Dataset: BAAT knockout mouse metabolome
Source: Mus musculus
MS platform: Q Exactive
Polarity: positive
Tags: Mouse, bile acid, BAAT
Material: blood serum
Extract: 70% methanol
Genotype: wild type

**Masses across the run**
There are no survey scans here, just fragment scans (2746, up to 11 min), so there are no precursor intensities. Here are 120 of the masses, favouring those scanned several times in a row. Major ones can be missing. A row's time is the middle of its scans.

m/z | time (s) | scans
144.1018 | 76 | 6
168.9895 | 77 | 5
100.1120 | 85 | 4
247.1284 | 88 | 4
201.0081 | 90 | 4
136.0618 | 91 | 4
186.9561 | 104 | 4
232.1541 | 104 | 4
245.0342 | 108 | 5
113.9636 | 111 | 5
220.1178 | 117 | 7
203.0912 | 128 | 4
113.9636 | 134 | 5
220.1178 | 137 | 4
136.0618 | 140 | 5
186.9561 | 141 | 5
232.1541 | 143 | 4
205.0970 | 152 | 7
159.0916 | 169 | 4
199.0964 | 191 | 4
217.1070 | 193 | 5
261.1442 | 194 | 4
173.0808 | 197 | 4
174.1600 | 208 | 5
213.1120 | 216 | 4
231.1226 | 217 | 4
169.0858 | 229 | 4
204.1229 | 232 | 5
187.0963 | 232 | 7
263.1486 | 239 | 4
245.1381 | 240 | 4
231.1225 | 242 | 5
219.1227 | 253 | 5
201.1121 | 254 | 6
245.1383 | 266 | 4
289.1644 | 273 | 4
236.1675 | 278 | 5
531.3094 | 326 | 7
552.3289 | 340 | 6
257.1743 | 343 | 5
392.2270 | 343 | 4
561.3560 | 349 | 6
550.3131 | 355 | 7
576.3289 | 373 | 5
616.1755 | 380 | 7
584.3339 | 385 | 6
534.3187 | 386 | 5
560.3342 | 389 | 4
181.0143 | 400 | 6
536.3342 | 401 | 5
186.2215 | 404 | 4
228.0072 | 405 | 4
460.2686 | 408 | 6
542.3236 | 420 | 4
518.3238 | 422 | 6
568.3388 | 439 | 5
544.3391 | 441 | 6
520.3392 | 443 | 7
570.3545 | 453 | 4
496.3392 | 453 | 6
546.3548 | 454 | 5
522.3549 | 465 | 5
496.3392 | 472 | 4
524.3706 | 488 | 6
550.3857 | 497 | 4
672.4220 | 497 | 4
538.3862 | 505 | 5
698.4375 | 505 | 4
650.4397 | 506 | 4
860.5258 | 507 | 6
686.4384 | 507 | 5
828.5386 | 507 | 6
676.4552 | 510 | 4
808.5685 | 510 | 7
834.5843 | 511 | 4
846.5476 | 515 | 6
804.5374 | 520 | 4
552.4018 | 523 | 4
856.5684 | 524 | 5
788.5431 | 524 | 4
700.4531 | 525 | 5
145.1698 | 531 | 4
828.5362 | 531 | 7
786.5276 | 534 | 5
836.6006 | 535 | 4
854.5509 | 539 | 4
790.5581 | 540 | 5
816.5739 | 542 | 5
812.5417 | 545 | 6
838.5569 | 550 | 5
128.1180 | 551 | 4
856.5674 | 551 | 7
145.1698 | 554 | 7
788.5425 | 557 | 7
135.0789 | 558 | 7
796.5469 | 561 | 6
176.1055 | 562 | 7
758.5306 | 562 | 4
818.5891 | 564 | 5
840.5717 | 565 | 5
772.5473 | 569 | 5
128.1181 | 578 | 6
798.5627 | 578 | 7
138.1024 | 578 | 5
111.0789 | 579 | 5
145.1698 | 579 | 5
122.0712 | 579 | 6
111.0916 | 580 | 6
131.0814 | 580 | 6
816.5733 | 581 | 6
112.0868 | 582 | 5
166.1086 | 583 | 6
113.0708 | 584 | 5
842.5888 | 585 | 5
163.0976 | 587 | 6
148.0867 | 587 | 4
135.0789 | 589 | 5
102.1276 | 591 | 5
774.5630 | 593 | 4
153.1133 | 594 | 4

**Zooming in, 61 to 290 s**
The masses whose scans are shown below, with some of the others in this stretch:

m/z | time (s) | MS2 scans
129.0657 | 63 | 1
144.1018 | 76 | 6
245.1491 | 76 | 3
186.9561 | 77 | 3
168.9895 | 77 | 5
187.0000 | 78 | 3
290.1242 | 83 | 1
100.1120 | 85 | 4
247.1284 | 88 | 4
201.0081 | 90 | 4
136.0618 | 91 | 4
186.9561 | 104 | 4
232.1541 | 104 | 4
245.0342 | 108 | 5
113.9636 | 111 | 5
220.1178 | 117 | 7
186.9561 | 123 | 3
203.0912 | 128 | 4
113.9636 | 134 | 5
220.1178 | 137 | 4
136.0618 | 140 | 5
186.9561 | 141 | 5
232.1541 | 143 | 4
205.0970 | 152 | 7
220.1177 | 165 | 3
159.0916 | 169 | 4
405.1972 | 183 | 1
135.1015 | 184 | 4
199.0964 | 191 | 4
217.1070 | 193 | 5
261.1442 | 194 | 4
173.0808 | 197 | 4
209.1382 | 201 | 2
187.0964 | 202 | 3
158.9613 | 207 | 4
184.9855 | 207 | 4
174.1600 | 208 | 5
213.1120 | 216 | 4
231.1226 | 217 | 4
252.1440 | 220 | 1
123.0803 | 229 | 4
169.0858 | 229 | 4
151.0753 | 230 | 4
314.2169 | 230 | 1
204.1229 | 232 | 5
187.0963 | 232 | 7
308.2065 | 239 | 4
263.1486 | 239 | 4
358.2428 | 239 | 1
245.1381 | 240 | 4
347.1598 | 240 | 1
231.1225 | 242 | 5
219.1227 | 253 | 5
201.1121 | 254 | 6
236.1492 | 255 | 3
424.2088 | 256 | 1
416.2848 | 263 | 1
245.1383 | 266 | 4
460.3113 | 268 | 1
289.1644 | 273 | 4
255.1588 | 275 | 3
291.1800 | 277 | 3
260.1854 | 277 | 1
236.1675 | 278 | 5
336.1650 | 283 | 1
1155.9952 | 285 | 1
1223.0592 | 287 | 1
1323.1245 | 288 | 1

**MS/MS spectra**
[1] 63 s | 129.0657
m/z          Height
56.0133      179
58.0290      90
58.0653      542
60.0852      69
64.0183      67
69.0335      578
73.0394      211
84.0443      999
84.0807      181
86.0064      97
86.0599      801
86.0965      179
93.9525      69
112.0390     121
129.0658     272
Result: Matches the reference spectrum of 5,6-dihydro thymine. Formula C5H8N2O2, ion [M+H]+, structure CC1CNC(=O)NC1=O. Compound class: Organoheterocyclic compounds / Diazines.
Annotated peaks: 56.0133: C2H2NO+ | 58.0653: C3H8N+ | 69.0335: C4H5O+ | 73.0394: C2H5N2O+ | 84.0443: C4H6NO+ | 86.0599: C4H8NO+ | 112.0390: C5H6NO2+ | 129.0658: C5H9N2O2+ precursor

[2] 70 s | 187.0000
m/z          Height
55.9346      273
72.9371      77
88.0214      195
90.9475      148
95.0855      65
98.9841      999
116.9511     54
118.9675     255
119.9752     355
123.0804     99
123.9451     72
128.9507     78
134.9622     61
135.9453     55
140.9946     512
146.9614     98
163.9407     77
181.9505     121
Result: Tentatively 3-phosphoglyceric acid, O=C(O)C(O)COP(=O)(O)O (C3H7O7P, [M+H]+). Confidence 0.64.
Structure candidates for C3H7O7P [M+H]+, most likely first: 3-phosphoglyceric acid, O=C(O)C(O)COP(=O)(O)O 64% | 2-phosphoglyceric acid, O=C(O)C(CO)OP(=O)(O)O 12% | not listed 24%
Annotated peaks: 98.9841: H4O4P+ | 140.9946: C2H6O5P+

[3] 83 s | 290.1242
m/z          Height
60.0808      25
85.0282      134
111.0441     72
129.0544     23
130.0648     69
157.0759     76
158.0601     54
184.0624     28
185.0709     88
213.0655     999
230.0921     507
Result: Formula C13H15N5O3 ([M+H]+), rings plus double bonds: 9. No structure assigned.
Annotated peaks: 85.0282: C4H5O2+ | 111.0441: C6H7O2+ | 130.0648: C9H8N+ | 157.0759: C10H9N2+ | 158.0601: C10H8NO+ | 185.0709: C11H9N2O+ | 213.0655: C12H9N2O2+ | 230.0921: C12H12N3O2+

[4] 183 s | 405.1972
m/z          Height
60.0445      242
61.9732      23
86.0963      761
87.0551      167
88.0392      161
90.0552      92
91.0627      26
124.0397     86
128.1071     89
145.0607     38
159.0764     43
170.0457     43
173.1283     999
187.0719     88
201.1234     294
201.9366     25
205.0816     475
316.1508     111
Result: C16H29N4O8+; most likely C16H28N4O8 as [M+H]+. No structure assigned. Confidence 1.00. Likely class: Polypeptides.
Structure candidates for C16H28N4O8 [M+H]+, most likely first: CC(C)CC(NC(=O)C(N)CO)C(=O)NC(CC(=O)O)C(=O)NC(C)C(=O)O (in silico) 17% | not listed 83%
Annotated peaks: 60.0445: C2H6NO+ | 86.0963: C5H12N+ | 87.0551: C3H7N2O+ | 88.0392: C3H6NO2+ | 90.0552: C3H8NO2+ | 124.0397: C6H6NO2+ | 128.1071: C7H14NO+ | 159.0764: C6H11N2O3+ | 173.1283: C8H17N2O2+ | 187.0719: C7H11N2O4+ | 201.1234: C9H17N2O3+ | 205.0816: C7H13N2O5+

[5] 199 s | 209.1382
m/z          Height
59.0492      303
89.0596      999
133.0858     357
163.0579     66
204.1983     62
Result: Tentatively COCCOCCOCCOCCO (C9H20O5, [M+H]+). Confidence 0.51. Likely class: Organooxygen compounds.
Structure candidates for C9H20O5 [M+H]+, most likely first: COCCOCCOCCOCCO 51% | 1,3-bis(2-methoxyethoxy)propan-2-ol, COCCOCC(O)COCCOC 6% | 1-(2-methoxyethoxy)-3-(2-methoxyethylperoxy)propane, COCCOCCCOOCCOC 5% | not listed 38%
Annotated peaks: 59.0492: C3H7O+ | 89.0596: C4H9O2+ | 133.0858: C6H13O3+

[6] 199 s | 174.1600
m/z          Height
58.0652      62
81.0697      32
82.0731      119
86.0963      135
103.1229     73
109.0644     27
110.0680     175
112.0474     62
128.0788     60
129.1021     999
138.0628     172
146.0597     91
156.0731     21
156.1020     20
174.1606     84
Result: Best ion formula, uncertain: C8H20N3O+. Confidence 0.74.
Annotated peaks: 58.0652: C3H8N+ | 86.0963: C5H12N+ | 103.1229: C5H15N2+ | 129.1021: C6H13N2O+ | 174.1606: C8H20N3O+ precursor

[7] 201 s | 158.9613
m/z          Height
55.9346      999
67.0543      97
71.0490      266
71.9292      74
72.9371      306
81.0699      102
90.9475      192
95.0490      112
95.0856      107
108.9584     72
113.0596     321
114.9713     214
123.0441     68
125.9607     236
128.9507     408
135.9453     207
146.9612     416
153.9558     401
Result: Reads as inorganic or metal-containing ion. Confidence 0.80.

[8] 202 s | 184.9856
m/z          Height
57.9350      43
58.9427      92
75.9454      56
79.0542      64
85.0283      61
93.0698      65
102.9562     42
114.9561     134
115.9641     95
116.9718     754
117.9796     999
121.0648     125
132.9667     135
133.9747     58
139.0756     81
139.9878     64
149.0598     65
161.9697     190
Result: Reads as inorganic or metal-containing ion. Confidence 0.80.

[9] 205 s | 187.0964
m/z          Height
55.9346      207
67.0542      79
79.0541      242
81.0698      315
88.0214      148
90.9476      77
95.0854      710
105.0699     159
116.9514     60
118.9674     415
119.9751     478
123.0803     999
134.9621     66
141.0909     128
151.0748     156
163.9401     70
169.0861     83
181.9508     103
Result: C9H15O4+; most likely C9H14O4 as [M+H]+. No structure assigned. Confidence 0.79.
Annotated peaks: 67.0542: C5H7+ | 79.0541: C6H7+ | 81.0698: C6H9+ | 95.0854: C7H11+ | 105.0699: C8H9+ | 123.0803: C8H11O+ | 141.0909: C8H13O2+ | 151.0748: C9H11O2+ | 169.0861: C9H13O3+

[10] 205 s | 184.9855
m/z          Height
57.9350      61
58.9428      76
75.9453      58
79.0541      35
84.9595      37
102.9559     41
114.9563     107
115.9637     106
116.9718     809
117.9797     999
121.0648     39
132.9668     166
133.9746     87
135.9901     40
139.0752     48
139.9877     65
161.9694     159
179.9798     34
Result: Reads as inorganic or metal-containing ion. Confidence 0.80.

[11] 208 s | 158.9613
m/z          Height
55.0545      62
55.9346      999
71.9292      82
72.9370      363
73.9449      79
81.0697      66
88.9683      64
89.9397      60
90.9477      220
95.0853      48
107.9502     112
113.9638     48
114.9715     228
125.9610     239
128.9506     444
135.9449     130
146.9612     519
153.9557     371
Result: Reads as salt cluster ion. Confidence 0.80.

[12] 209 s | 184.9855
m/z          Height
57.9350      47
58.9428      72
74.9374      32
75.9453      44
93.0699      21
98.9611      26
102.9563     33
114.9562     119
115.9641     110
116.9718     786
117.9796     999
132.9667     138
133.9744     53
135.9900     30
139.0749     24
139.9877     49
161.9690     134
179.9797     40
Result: Reads as inorganic or metal-containing ion. Confidence 0.80.

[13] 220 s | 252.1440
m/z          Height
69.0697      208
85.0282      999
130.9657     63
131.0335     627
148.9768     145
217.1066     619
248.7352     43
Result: C10H22NO6+; most likely C10H18O6 as [M+NH4]+. No structure assigned. Confidence 0.97.
Annotated peaks: 69.0697: C5H9+ | 85.0282: C4H5O2+ | 131.0335: C5H7O4+ | 217.1066: C10H17O5+

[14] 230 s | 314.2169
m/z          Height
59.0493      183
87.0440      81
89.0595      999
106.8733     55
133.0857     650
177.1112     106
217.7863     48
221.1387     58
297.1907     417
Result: C13H32NO7+; most likely C13H28O7 as [M+NH4]+. No structure assigned. Confidence 0.98. Likely class: Organooxygen compounds.
Annotated peaks: 59.0493: C3H7O+ | 87.0440: C4H7O2+ | 89.0595: C4H9O2+ | 133.0857: C6H13O3+ | 221.1387: C10H21O5+ | 297.1907: C13H29O7+

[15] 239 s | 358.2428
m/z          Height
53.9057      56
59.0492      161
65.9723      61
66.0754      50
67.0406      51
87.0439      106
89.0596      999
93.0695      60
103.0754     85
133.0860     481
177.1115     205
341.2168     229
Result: C15H36NO8+; most likely C15H32O8 as [M+NH4]+. No structure assigned. Confidence 0.98. Likely class: Organooxygen compounds.
Annotated peaks: 59.0492: C3H7O+ | 87.0439: C4H7O2+ | 89.0596: C4H9O2+ | 93.0695: C7H9+ | 103.0754: C5H11O2+ | 133.0860: C6H13O3+ | 177.1115: C8H17O4+ | 341.2168: C15H33O8+

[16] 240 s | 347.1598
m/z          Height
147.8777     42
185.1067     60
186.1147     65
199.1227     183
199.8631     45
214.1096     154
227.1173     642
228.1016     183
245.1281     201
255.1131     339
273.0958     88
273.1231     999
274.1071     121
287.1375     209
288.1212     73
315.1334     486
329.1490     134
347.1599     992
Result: C18H23N2O5+; most likely C18H22N2O5 as [M+H]+. No structure assigned. Confidence 0.95.
Annotated peaks: 185.1067: C12H13N2+ | 199.1227: C13H15N2+ | 214.1096: C13H14N2O+• | 227.1173: C14H15N2O+ | 228.1016: C14H14NO2+ | 245.1281: C14H17N2O2+ | 255.1131: C15H15N2O2+ | 273.1231: C15H17N2O3+ | 274.1071: C15H16NO4+ | 315.1334: C17H19N2O4+ | 329.1490: C18H21N2O4+ | 347.1599: C18H23N2O5+ precursor

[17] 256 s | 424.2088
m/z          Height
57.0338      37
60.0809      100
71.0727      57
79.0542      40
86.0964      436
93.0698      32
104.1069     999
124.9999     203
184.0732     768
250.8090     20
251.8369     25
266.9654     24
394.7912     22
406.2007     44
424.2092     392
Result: C18H35NO8P+; most likely C18H34NO8P as [M+H]+. No structure assigned. Confidence 0.91. Likely class: Glycerophospholipids.
Annotated peaks: 60.0809: C3H10N+ | 79.0542: C6H7+ | 86.0964: C5H12N+ | 104.1069: C5H14NO+ | 124.9999: C2H6O4P+ | 184.0732: C5H15NO4P+ | 424.2092: C18H35NO8P+ precursor

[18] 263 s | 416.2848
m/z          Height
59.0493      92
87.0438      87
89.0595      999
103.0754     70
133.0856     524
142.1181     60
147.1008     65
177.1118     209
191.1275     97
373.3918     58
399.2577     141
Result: C18H42NO9+; most likely C18H38O9 as [M+NH4]+. No structure assigned. Confidence 0.99. Likely class: Organooxygen compounds.
Structure candidates for C18H38O9 [M+NH4]+, most likely first: CC(O)COC(C)COCCOCCOCCOCCOCCOCCO (in silico) 13% | COCCOCCOCCOCCOCCOCCOCCOCCCO 5% | COCCOCCOCCOCCOCCOCCOCCOCCOC 5% | CC(CO)OCC(C)OCCOCCOCCOCCOCCOCCO (in silico) 3% | not listed 74%
Annotated peaks: 59.0493: C3H7O+ | 87.0438: C4H7O2+ | 89.0595: C4H9O2+ | 103.0754: C5H11O2+ | 133.0856: C6H13O3+ | 147.1008: C7H15O3+ | 177.1118: C8H17O4+ | 191.1275: C9H19O4+ | 399.2577: C18H39O9+

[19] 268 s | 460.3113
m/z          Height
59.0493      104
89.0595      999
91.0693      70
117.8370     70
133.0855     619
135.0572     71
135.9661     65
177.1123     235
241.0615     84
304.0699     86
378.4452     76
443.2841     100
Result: C20H46NO10+; most likely C20H42O10 as [M+NH4]+. No structure assigned. Confidence 0.94. Likely class: Organooxygen compounds.
Structure candidates for C20H42O10 [M+NH4]+, most likely first: OCCOCCOCCOCCOCCCCOCCOCCOCCOCCO 48% | PEG-10EO, CCOCCOCCOCCOCCOCCOCCOCCOCCOCCO 8% | not listed 44%
Annotated peaks: 59.0493: C3H7O+ | 89.0595: C4H9O2+ | 133.0855: C6H13O3+ | 177.1123: C8H17O4+ | 443.2841: C20H43O10+

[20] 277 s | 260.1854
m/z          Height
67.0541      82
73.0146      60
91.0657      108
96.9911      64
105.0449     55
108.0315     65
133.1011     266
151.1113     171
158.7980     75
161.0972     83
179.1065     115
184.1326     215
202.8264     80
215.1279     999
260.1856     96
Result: Best ion formula, uncertain: C13H26NO4+. Confidence 0.83.
Annotated peaks: 67.0541: C5H7+ | 96.9911: C4HO3+ | 133.1011: C10H13+ | 151.1113: C10H15O+ | 179.1065: C11H15O2+ | 184.1326: C10H18NO2+ | 215.1279: C11H19O4+ | 260.1856: C13H26NO4+ precursor

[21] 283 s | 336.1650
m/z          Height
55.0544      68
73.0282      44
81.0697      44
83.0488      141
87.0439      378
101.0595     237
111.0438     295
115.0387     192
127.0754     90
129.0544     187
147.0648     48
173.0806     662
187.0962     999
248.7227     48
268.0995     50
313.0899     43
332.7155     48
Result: The ion is C14H26NO8+. Confidence 1.00. Likely class: Carboxylic acids and derivatives.
Annotated peaks: 55.0544: C4H7+ | 73.0282: C3H5O2+ | 81.0697: C6H9+ | 83.0488: C5H7O+ | 87.0439: C4H7O2+ | 101.0595: C5H9O2+ | 111.0438: C6H7O2+ | 115.0387: C5H7O3+ | 127.0754: C7H11O2+ | 129.0544: C6H9O3+ | 147.0648: C6H11O4+ | 173.0806: C8H13O4+ | 187.0962: C9H15O4+

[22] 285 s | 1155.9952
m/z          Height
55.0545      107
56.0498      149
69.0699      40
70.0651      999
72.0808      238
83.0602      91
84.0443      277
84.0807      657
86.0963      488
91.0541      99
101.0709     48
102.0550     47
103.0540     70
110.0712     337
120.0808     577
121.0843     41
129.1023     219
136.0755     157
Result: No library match. No formula scored well. Low-mass fragments fit 136.0755 C8H10NO+, 129.1023 C6H13N2O+, 120.0808 C8H10N+, 110.0712 C5H8N3+, 103.0540 C8H7+, 91.0541 C7H7+, 86.0963 C5H12N+, 84.0807 C5H10N+, 84.0443 C4H6NO+, 83.0602 C4H7N2+, 72.0808 C4H10N+, 70.0651 C4H8N+, 56.0498 C3H6N+, 55.0545 C4H7+.

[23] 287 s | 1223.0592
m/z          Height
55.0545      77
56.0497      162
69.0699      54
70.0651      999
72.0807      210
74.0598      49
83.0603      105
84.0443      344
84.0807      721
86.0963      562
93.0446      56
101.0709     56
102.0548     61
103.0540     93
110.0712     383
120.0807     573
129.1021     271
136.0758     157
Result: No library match. No formula scored well. Low-mass fragments fit 136.0758 C8H10NO+, 129.1021 C6H13N2O+, 120.0807 C8H10N+, 110.0712 C5H8N3+, 103.0540 C8H7+, 102.0548 C4H8NO2+, 101.0709 C4H9N2O+, 93.0446 C5H5N2+, 86.0963 C5H12N+, 84.0807 C5H10N+, 84.0443 C4H6NO+, 83.0603 C4H7N2+, 72.0807 C4H10N+, 70.0651 C4H8N+, 69.0699 C5H9+, 56.0497 C3H6N+, 55.0545 C4H7+.

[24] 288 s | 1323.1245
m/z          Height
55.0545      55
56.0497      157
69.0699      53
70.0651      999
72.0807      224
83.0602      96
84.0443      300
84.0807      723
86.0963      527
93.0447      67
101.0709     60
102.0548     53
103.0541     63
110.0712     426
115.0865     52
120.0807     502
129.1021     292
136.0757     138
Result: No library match. No formula scored well. Low-mass fragments fit 136.0757 C8H10NO+, 129.1021 C6H13N2O+, 120.0807 C8H10N+, 115.0865 C5H11N2O+, 110.0712 C5H8N3+, 103.0541 C8H7+, 102.0548 C4H8NO2+, 101.0709 C4H9N2O+, 93.0447 C5H5N2+, 86.0963 C5H12N+, 84.0807 C5H10N+, 84.0443 C4H6NO+, 83.0602 C4H7N2+, 72.0807 C4H10N+, 70.0651 C4H8N+, 69.0699 C5H9+, 56.0497 C3H6N+, 55.0545 C4H7+.

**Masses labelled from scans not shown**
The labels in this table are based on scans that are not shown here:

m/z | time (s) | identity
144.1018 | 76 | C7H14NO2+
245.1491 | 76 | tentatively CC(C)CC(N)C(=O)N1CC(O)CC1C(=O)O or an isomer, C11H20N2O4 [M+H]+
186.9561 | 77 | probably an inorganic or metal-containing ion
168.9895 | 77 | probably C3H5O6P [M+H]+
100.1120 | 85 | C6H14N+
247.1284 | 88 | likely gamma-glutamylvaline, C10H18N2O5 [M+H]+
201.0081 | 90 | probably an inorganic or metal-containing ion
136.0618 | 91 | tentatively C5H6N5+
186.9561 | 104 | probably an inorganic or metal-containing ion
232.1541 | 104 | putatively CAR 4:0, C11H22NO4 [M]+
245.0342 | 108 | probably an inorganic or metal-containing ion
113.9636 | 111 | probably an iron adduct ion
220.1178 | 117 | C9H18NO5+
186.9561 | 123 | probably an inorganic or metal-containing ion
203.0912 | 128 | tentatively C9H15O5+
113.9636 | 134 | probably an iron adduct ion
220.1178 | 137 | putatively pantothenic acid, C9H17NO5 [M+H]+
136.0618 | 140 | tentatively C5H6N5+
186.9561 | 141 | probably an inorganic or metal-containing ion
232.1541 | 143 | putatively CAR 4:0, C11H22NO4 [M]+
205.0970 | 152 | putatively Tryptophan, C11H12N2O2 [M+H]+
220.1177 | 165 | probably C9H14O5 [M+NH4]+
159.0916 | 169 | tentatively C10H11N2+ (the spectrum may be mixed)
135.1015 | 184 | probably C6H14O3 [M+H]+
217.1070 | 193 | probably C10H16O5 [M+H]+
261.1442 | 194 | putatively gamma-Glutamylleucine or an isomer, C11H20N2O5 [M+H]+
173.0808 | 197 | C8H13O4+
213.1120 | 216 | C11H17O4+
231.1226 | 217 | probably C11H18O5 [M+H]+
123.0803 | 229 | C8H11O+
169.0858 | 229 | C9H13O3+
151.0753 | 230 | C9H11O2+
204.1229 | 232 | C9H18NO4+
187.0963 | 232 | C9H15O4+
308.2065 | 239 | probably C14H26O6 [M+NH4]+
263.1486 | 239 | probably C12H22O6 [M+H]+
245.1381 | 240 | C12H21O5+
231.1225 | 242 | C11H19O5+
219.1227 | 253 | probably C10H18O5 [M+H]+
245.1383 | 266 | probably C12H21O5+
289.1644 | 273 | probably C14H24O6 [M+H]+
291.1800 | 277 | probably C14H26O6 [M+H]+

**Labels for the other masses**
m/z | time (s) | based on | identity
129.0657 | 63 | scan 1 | putatively 5,6-dihydro thymine, C5H8N2O2 [M+H]+
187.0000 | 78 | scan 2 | tentatively 3-phosphoglyceric acid, C3H7O7P [M+H]+
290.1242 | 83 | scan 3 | probably C13H15N5O3 [M+H]+
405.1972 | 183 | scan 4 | probably C16H28N4O8 [M+H]+
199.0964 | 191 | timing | probably [M+H-H2O]+ of the molecule that gives 217.1070 (C10H16O5)
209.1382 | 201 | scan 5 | tentatively COCCOCCOCCOCCO, C9H20O5 [M+H]+, usually a lab contaminant
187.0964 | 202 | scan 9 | probably C9H14O4 [M+H]+
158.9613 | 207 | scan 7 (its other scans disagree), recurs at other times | probably an inorganic or metal-containing ion (perhaps background, or a peak's tail)
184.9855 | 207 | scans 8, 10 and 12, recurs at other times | probably an inorganic or metal-containing ion (perhaps background, or a peak's tail)
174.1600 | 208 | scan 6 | tentatively C8H20N3O+
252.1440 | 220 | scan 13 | probably C10H18O6 [M+NH4]+
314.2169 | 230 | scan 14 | probably C13H28O7 [M+NH4]+
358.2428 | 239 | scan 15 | probably C15H32O8 [M+NH4]+
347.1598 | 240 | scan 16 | probably C18H22N2O5 [M+H]+
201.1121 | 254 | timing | probably [M+H-H2O]+ of the molecule that gives 219.1227 (C10H18O5)
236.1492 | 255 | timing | probably [M+NH4]+ of the molecule that gives 219.1227 (C10H18O5)
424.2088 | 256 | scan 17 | probably C18H34NO8P [M+H]+
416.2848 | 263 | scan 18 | probably C18H38O9 [M+NH4]+
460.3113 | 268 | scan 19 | probably C20H42O10 [M+NH4]+
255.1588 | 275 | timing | probably [M+H-2H2O]+ of the molecule that gives 291.1800 (C14H26O6)
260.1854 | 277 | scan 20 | tentatively C13H26NO4+
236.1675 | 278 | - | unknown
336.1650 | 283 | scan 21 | C14H26NO8+
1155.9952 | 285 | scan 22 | unknown
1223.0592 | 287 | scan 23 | unknown
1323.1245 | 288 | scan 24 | unknown

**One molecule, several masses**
- At 193 s, 2 masses probably come from one molecule, C10H16O5: 217.1070 [M+H]+ and 199.0964 [M+H-H2O]+.
- At 253 s, 3 masses probably come from one molecule, C10H18O5: 219.1227 [M+H]+, 236.1492 [M+NH4]+ and 201.1121 [M+H-H2O]+.
- At 277 s, 2 masses probably come from one molecule, C14H26O6: 291.1800 [M+H]+ and 255.1588 [M+H-2H2O]+.